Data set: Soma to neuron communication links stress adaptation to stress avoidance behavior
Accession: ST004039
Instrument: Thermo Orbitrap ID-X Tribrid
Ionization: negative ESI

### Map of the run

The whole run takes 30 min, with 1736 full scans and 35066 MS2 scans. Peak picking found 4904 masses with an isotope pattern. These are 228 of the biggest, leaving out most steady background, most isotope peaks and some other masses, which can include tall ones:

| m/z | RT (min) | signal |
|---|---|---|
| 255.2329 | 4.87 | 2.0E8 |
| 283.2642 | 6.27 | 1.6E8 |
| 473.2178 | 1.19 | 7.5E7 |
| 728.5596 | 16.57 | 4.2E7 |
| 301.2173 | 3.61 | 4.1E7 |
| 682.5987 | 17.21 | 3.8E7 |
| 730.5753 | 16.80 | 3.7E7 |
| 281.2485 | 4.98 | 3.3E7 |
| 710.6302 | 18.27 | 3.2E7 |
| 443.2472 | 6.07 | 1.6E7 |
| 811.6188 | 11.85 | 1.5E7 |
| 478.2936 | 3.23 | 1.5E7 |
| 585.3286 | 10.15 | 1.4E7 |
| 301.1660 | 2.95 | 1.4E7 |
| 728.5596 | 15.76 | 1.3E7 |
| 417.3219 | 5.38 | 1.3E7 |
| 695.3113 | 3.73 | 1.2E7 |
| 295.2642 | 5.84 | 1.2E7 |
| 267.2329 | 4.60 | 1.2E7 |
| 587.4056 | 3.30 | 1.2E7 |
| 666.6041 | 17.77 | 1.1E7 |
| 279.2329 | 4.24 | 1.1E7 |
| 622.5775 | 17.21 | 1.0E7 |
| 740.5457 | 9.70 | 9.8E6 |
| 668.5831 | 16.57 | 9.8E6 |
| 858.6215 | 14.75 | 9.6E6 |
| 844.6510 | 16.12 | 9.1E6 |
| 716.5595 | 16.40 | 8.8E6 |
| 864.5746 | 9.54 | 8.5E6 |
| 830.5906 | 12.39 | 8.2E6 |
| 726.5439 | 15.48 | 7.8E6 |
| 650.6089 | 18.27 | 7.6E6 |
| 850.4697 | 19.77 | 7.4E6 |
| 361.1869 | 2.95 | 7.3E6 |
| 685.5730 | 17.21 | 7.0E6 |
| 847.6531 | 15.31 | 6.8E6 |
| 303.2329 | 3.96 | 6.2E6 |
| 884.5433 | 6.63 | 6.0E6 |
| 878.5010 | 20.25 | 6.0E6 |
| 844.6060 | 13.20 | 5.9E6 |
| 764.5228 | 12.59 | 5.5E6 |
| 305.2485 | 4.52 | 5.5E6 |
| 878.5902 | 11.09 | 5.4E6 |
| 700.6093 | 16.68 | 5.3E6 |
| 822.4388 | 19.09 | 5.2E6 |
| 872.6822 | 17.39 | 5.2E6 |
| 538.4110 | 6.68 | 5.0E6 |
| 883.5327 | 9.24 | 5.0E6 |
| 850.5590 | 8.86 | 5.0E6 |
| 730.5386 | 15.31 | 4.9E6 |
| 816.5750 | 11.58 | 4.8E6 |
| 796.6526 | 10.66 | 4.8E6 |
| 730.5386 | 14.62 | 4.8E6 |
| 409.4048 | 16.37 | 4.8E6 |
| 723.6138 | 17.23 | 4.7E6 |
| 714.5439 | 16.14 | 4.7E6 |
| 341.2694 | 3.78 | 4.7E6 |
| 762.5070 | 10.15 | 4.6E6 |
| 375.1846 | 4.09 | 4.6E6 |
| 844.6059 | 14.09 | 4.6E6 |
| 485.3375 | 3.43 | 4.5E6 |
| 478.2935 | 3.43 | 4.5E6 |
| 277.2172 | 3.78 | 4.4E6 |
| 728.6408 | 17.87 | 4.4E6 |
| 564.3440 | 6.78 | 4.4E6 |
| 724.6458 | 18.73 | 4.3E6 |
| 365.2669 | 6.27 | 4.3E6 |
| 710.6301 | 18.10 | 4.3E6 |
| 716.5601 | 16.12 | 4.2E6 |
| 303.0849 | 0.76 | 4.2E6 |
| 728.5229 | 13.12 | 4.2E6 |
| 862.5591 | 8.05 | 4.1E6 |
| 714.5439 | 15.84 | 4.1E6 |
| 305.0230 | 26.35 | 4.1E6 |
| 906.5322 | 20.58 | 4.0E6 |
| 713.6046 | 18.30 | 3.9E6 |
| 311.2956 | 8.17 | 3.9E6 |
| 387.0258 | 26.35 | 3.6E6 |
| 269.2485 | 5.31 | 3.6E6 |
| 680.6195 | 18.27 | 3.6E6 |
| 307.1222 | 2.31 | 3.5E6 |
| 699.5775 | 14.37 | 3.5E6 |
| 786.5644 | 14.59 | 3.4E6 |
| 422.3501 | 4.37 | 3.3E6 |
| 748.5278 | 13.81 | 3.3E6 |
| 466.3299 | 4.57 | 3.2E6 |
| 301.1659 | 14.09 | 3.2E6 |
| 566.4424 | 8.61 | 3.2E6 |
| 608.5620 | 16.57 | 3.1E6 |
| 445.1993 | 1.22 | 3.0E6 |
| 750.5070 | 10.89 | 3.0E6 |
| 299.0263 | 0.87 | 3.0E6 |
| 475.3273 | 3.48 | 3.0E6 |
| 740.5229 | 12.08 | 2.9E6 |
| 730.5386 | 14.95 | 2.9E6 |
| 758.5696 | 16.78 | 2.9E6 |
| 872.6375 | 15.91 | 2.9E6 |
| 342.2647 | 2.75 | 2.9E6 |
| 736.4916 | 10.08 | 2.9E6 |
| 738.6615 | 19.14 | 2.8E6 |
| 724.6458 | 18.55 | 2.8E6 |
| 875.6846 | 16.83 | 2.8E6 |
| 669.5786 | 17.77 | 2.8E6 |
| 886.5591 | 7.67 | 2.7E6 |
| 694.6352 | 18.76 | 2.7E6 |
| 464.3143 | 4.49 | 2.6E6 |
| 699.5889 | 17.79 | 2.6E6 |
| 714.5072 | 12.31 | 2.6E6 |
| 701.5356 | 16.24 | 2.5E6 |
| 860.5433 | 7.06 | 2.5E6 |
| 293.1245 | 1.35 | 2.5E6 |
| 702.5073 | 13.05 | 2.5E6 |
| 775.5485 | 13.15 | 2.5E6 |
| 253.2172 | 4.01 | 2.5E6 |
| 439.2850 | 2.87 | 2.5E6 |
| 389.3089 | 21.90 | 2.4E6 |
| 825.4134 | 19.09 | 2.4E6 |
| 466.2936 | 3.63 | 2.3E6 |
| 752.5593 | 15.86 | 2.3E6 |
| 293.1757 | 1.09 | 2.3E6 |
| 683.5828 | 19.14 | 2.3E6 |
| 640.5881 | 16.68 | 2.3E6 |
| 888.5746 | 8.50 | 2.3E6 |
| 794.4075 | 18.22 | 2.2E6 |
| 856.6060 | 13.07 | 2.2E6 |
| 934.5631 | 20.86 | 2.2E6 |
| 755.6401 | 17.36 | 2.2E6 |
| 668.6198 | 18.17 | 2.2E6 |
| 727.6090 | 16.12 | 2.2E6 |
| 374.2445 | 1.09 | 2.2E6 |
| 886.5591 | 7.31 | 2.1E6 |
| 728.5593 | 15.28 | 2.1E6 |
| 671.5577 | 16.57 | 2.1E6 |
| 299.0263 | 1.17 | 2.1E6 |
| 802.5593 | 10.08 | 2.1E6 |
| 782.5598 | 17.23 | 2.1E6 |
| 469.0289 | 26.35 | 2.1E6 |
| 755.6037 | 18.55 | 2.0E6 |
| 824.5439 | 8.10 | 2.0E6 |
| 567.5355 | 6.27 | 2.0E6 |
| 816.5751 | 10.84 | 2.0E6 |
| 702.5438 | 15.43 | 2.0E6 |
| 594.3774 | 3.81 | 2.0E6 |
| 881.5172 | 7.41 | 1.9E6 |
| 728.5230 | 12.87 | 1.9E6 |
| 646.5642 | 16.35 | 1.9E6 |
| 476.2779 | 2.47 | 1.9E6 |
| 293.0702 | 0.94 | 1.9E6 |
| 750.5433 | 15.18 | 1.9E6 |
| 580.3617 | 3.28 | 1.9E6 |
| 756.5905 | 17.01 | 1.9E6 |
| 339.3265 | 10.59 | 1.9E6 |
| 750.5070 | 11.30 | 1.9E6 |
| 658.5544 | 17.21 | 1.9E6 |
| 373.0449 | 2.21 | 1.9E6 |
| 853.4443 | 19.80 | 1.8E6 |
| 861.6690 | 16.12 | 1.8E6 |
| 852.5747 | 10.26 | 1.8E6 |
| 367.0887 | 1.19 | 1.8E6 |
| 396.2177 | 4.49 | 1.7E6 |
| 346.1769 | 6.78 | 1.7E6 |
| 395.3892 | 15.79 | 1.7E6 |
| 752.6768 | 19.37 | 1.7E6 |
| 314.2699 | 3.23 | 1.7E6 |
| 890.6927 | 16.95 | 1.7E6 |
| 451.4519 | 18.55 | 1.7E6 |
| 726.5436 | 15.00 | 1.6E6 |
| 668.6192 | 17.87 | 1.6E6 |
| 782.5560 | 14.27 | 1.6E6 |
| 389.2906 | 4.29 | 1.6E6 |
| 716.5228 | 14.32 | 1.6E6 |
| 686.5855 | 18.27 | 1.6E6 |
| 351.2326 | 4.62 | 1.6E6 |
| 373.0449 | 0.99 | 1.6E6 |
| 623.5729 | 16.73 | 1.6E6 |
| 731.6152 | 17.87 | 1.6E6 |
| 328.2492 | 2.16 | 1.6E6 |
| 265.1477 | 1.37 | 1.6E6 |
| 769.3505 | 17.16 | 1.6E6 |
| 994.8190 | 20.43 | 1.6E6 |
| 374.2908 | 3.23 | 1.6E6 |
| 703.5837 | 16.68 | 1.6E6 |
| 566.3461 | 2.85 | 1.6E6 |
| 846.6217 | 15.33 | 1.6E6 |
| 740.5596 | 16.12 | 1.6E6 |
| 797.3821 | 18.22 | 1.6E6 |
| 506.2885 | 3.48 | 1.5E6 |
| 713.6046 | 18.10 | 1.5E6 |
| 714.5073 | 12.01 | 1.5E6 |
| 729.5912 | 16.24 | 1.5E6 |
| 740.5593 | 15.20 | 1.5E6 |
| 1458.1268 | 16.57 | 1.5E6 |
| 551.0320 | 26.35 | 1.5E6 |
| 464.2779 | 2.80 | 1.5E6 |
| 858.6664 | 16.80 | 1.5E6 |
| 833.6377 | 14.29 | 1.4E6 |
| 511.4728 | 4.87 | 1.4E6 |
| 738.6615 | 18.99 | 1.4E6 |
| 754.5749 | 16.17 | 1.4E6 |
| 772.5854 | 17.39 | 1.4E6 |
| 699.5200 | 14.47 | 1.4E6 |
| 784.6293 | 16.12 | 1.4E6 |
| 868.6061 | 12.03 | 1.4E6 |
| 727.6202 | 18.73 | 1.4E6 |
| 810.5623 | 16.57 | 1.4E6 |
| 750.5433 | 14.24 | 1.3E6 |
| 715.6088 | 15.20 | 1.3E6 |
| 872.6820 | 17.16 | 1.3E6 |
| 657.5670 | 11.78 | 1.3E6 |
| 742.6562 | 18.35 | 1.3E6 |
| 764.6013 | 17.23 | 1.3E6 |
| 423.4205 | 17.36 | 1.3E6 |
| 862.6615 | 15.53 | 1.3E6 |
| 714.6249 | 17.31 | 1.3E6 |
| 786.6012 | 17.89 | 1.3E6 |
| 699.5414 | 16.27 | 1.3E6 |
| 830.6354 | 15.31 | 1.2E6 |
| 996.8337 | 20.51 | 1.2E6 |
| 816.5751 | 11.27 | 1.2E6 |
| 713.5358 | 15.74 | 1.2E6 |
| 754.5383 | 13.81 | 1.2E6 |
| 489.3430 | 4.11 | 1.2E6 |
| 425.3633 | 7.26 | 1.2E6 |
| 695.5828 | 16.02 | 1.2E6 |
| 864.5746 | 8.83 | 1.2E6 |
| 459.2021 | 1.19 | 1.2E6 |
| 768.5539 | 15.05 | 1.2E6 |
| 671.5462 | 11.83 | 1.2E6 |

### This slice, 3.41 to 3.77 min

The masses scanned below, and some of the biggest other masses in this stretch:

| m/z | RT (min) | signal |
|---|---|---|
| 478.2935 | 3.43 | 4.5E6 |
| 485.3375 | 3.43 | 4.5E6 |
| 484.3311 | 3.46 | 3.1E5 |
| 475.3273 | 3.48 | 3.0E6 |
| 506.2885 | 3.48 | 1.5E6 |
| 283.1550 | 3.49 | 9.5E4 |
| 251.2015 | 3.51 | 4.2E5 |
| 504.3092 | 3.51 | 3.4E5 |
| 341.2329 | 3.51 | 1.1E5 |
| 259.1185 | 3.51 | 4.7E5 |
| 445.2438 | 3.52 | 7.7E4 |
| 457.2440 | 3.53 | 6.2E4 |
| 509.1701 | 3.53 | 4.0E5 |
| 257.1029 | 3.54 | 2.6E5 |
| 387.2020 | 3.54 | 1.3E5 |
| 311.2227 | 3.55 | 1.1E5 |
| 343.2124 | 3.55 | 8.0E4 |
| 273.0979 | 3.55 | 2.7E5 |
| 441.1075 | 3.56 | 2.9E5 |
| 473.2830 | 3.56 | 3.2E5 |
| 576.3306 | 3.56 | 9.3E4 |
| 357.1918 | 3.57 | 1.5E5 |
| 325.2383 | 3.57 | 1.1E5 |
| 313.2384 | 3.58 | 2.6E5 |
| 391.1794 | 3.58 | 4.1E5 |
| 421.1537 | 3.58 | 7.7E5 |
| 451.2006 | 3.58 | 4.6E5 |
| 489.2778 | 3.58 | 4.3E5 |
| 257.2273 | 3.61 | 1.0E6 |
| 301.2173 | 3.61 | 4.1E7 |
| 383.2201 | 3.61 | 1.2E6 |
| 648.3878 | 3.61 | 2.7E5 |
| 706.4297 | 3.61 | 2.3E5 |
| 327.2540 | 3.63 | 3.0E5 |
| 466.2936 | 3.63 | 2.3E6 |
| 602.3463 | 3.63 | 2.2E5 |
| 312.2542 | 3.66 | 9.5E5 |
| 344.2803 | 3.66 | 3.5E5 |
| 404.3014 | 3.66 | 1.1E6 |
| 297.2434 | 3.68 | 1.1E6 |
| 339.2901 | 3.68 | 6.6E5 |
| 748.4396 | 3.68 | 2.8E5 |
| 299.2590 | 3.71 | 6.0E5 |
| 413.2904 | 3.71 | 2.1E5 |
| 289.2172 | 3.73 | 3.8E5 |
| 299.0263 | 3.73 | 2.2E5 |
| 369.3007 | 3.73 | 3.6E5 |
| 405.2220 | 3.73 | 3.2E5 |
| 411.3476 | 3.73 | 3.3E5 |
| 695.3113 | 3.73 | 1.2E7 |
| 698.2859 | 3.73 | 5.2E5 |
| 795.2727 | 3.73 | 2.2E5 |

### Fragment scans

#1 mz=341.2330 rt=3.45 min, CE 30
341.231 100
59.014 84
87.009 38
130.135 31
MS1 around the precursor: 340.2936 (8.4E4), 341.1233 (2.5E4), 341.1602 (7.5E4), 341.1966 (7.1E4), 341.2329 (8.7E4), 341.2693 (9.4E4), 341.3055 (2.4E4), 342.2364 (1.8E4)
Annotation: Composition C19H33O5-; not identified further. (p = 0.94).
Annotated peaks:
- m/z 59.014 C2H3O2-
- m/z 87.009 C3H3O3-
- m/z 341.231 C19H33O5- (precursor)

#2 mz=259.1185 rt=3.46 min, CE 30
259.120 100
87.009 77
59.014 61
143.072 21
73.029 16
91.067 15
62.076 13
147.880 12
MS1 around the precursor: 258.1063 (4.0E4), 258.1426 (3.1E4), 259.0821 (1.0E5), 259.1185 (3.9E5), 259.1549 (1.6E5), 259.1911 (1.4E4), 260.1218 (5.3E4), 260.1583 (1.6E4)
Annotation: Composition C12H19O6-; not identified further. (p = 1.00).
Annotated peaks:
- m/z 59.014 C2H3O2-
- m/z 73.029 C3H5O2-
- m/z 87.009 C3H3O3-
- m/z 143.072 C7H11O3-
- m/z 259.120 C12H19O6- (precursor)

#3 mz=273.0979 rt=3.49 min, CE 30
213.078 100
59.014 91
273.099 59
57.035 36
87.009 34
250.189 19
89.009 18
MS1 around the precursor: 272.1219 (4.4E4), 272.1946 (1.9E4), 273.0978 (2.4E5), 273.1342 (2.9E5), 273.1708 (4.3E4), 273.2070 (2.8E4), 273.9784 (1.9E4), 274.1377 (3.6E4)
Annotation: Composition C12H17O7-; not identified further. (p = 0.99).
Annotated peaks:
- m/z 57.035 C3H5O-
- m/z 59.014 C2H3O2-
- m/z 87.009 C3H3O3-
- m/z 213.078 C10H13O5- loss of C2H4O2
- m/z 273.099 C12H17O7- (precursor)

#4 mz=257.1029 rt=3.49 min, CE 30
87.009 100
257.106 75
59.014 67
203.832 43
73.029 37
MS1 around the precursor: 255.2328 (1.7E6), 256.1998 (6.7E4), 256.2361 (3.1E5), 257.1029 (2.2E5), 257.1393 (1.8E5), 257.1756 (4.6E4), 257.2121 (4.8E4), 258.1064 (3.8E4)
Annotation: Composition C12H17O6-; not identified further. (p = 0.92).
Annotated peaks:
- m/z 59.014 C2H3O2-
- m/z 73.029 C3H5O2-
- m/z 87.009 C3H3O3-
Possible structures (probability):
- CC=CC1OC2C(C)OC(=O)C2CC1O as [M+HCOO]-: 0.18
- 2-cyclohexyl-2-methyl-1,3-dioxolane-4,5-dicarboxylic acid, CC1(C2CCCCC2)OC(C(=O)O)C(C(=O)O)O1 as [M-H]-: 0.05
- CC1(O)C(O)CC2C3C4CC(O)C3(O)C2(O)C41O as [M-H]-: 0.04
- something else: 0.73

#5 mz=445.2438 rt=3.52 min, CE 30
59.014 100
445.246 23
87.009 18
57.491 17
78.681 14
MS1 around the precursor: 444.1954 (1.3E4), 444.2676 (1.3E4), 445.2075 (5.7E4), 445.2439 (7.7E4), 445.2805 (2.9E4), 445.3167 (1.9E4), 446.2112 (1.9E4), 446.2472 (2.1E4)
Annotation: Best ion formula, uncertain: C22H37O9-. (p = 0.75) The spectrum may be mixed.
Annotated peaks:
- m/z 59.014 C2H3O2-
- m/z 87.009 C3H3O3-
- m/z 445.246 C22H37O9- (precursor)

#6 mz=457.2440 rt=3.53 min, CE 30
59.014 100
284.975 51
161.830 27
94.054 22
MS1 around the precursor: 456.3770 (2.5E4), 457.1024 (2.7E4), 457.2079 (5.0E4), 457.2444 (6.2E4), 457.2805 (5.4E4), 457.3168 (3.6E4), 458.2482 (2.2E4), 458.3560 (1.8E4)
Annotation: Best ion formula, uncertain: C23H37O9-. Another ion of the same compound would help confirm this. (p = 0.67) The spectrum may be mixed.
Annotated peaks:
- m/z 59.014 C2H3O2-

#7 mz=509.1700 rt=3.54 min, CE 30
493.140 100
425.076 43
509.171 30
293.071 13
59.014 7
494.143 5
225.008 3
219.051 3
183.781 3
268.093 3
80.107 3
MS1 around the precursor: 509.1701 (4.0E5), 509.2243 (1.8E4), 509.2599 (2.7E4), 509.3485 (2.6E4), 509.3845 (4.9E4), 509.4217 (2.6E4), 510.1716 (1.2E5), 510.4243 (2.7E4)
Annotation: Ranked ion formulas (unconfirmed): C22H29N4O8S- 0.11.

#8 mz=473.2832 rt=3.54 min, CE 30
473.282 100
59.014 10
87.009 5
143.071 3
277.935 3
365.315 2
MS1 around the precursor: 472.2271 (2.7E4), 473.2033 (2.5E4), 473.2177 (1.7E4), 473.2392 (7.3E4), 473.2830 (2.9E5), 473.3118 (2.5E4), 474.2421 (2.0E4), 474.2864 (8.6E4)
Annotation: No confident match or formula.

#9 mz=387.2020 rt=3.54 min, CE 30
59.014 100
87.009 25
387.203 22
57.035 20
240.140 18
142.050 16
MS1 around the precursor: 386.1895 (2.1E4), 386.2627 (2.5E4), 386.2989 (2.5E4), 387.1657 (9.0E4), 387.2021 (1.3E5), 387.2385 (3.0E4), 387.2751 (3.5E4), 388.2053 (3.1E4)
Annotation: Composition C19H31O8-; not identified further. (p = 0.93).
Annotated peaks:
- m/z 57.035 C3H5O-
- m/z 59.014 C2H3O2-
- m/z 87.009 C3H3O3-
- m/z 387.203 C19H31O8- (precursor)

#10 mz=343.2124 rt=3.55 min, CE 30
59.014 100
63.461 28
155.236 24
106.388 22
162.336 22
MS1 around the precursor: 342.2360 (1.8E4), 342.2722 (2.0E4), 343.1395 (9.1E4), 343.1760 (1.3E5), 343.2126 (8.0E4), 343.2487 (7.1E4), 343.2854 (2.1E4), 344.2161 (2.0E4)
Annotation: Composition C18H31O6-; not identified further. A better scan would help confirm this. (p = 0.90) The spectrum may be mixed.
Annotated peaks:
- m/z 59.014 C2H3O2-

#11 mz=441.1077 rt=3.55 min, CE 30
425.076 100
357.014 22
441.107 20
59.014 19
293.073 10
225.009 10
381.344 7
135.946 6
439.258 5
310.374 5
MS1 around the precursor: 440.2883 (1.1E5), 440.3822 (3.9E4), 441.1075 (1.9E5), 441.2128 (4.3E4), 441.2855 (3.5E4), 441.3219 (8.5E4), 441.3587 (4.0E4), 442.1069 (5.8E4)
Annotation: Best ion formula, uncertain: C20H18ClN6O4-. A better scan would help confirm this. (p = 0.70) The spectrum may be mixed.
Annotated peaks:
- m/z 59.014 C2H3O2-
- m/z 293.073 C17H12ClN3-•
- m/z 425.076 C19H14ClN6O4- loss of CH4
- m/z 441.107 C20H18ClN6O4- (precursor)
Possible structures for C20H18N6O4 [M+Cl]- (probability):
- CC(=O)OCCN(CCC#N)c1ccc(N=Nc2ccc([N+](=O)[O-])cc2C#N)cc1: 0.29
- something else: 0.71

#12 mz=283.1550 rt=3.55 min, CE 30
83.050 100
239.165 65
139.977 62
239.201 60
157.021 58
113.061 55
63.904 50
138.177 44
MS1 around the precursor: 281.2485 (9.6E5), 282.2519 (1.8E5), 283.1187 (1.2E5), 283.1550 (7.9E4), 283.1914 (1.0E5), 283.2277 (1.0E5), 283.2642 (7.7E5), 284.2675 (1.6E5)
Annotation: Best ion formula, uncertain: C15H23O5-. The spectrum may be mixed.

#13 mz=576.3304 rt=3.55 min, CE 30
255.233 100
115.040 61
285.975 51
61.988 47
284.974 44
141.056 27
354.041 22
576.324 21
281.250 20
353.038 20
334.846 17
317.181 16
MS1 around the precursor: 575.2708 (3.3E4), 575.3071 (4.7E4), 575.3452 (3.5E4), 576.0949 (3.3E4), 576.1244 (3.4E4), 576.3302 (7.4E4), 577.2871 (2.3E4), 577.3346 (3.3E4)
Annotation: Unknown. The spectrum may be mixed.

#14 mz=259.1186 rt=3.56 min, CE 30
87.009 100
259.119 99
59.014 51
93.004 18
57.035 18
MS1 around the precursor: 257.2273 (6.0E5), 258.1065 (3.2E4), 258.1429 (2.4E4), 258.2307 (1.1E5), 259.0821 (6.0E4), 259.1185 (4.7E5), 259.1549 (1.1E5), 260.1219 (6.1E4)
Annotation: Composition C12H19O6-; not identified further. (p = 0.99).
Annotated peaks:
- m/z 57.035 C3H5O-
- m/z 59.014 C2H3O2-
- m/z 87.009 C3H3O3-
- m/z 259.119 C12H19O6- (precursor)

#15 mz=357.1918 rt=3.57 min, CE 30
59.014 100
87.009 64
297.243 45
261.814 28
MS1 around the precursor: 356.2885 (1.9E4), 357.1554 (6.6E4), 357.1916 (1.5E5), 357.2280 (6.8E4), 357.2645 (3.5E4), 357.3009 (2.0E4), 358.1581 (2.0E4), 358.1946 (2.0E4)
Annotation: Composition C18H29O7-; not identified further. (p = 0.90).
Annotated peaks:
- m/z 59.014 C2H3O2-
- m/z 87.009 C3H3O3-

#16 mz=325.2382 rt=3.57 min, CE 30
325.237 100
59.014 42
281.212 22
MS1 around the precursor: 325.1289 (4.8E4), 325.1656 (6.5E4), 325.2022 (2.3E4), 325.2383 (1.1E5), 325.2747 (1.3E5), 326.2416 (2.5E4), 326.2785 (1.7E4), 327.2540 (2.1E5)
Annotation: Composition C19H33O4-; not identified further. (p = 0.97).
Annotated peaks:
- m/z 59.014 C2H3O2-
- m/z 281.212 C17H29O3- loss of C2H4O
- m/z 325.237 C19H33O4- (precursor)

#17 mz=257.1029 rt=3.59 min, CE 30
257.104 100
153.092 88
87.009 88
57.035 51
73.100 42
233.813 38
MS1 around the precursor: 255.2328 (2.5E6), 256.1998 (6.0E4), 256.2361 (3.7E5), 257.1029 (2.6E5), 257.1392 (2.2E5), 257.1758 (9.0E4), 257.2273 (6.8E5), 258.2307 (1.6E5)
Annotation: Composition C12H17O6-; not identified further. (p = 0.90).
Annotated peaks:
- m/z 57.035 C3H5O-
- m/z 87.009 C3H3O3-
- m/z 153.092 C9H13O2-
- m/z 257.104 C12H17O6- (precursor)
Possible structures for C12H18O6 [M-H]- (probability):
- C=C(O)C(=O)OC1C2CCC(C2)C1CC(O)(O)O: 0.05
- 2,6-diacetyl-3-methylheptanedioic acid, CC(=O)C(CCC(C)C(C(C)=O)C(=O)O)C(=O)O: 0.05
- 2,7-diacetyloctanedioic acid, CC(=O)C(CCCCC(C(C)=O)C(=O)O)C(=O)O: 0.05
- something else: 0.85

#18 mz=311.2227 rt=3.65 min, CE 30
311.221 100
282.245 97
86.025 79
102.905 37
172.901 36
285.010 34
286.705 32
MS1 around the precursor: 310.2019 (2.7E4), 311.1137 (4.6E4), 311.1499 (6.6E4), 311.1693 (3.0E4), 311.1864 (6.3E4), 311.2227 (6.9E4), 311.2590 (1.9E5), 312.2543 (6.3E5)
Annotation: Best ion formula, uncertain: C18H31O4-. A better scan would help confirm this. The spectrum may be mixed.

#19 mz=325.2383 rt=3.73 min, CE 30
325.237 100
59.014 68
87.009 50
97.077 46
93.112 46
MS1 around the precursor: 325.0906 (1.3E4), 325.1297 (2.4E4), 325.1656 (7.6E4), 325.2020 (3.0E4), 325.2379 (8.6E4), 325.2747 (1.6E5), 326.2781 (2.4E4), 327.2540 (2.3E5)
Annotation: Composition C19H33O4-; not identified further. (p = 0.91).
Annotated peaks:
- m/z 59.014 C2H3O2-
- m/z 87.009 C3H3O3-
- m/z 325.237 C19H33O4- (precursor)

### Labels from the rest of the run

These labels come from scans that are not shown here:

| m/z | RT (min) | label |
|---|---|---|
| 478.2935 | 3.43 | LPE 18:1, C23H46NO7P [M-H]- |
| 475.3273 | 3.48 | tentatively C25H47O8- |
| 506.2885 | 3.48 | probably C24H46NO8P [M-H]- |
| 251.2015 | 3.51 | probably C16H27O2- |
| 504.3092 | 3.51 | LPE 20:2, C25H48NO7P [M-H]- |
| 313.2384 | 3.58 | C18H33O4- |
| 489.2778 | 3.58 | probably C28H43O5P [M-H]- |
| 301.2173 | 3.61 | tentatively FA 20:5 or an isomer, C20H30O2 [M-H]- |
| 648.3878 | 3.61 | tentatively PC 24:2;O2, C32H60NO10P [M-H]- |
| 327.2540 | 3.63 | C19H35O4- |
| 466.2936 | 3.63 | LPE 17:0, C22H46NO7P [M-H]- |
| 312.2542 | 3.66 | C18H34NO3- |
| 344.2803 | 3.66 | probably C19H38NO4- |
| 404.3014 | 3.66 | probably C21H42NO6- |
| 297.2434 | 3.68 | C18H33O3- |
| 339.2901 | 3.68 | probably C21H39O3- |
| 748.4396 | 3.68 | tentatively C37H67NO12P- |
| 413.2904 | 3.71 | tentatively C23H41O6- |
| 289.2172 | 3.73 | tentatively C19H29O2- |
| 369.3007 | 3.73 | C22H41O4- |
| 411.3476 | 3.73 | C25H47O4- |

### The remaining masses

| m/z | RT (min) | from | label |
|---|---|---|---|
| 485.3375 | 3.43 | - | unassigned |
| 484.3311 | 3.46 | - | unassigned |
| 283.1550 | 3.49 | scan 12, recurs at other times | tentatively C15H23O5- (the spectrum may be mixed) (perhaps background, or a peak's tail) |
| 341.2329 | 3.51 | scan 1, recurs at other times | C19H33O5- (perhaps background, or a peak's tail) |
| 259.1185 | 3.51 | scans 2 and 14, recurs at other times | C12H19O6- (perhaps background, or a peak's tail) |
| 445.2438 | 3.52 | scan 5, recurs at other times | tentatively C22H37O9- (the spectrum may be mixed) (perhaps background, or a peak's tail) |
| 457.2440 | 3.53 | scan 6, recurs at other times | tentatively C23H37O9- (the spectrum may be mixed) (perhaps background, or a peak's tail) |
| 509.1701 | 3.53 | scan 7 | unassigned |
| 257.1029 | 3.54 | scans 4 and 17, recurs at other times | C12H17O6- (perhaps background, or a peak's tail) |
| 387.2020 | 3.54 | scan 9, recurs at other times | C19H31O8- (perhaps background, or a peak's tail) |
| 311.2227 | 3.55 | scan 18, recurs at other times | tentatively C18H31O4- (the spectrum may be mixed) (perhaps background, or a peak's tail) |
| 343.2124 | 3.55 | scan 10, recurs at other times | probably C18H31O6- (the spectrum may be mixed) (perhaps background, or a peak's tail) |
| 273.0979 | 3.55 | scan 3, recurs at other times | C12H17O7- (perhaps background, or a peak's tail) |
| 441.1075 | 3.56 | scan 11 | tentatively C20H18ClN6O4- (the spectrum may be mixed) |
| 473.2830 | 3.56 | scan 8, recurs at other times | unassigned (perhaps background, or a peak's tail) |
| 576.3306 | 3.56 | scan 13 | unassigned |
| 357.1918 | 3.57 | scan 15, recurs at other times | C18H29O7- (perhaps background, or a peak's tail) |
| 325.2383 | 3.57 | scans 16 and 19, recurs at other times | C19H33O4- (perhaps background, or a peak's tail) |
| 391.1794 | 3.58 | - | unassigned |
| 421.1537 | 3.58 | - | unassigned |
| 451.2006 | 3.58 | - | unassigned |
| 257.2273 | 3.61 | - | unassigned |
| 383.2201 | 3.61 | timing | probably [M-H+CH3COONa]- of the molecule that gives 301.2173 (tentatively FA 20:5 or an isomer) |
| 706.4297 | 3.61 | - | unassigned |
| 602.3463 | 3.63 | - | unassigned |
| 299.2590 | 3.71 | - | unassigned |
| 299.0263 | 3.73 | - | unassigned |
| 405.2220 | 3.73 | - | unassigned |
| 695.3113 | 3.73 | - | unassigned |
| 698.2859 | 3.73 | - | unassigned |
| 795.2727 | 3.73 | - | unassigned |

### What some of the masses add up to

- At 3.61 min, 2 masses probably come from one molecule, tentatively FA 20:5 or an isomer (C20H30O2): 301.2173 [M-H]- and 383.2201 [M-H+CH3COONa]-.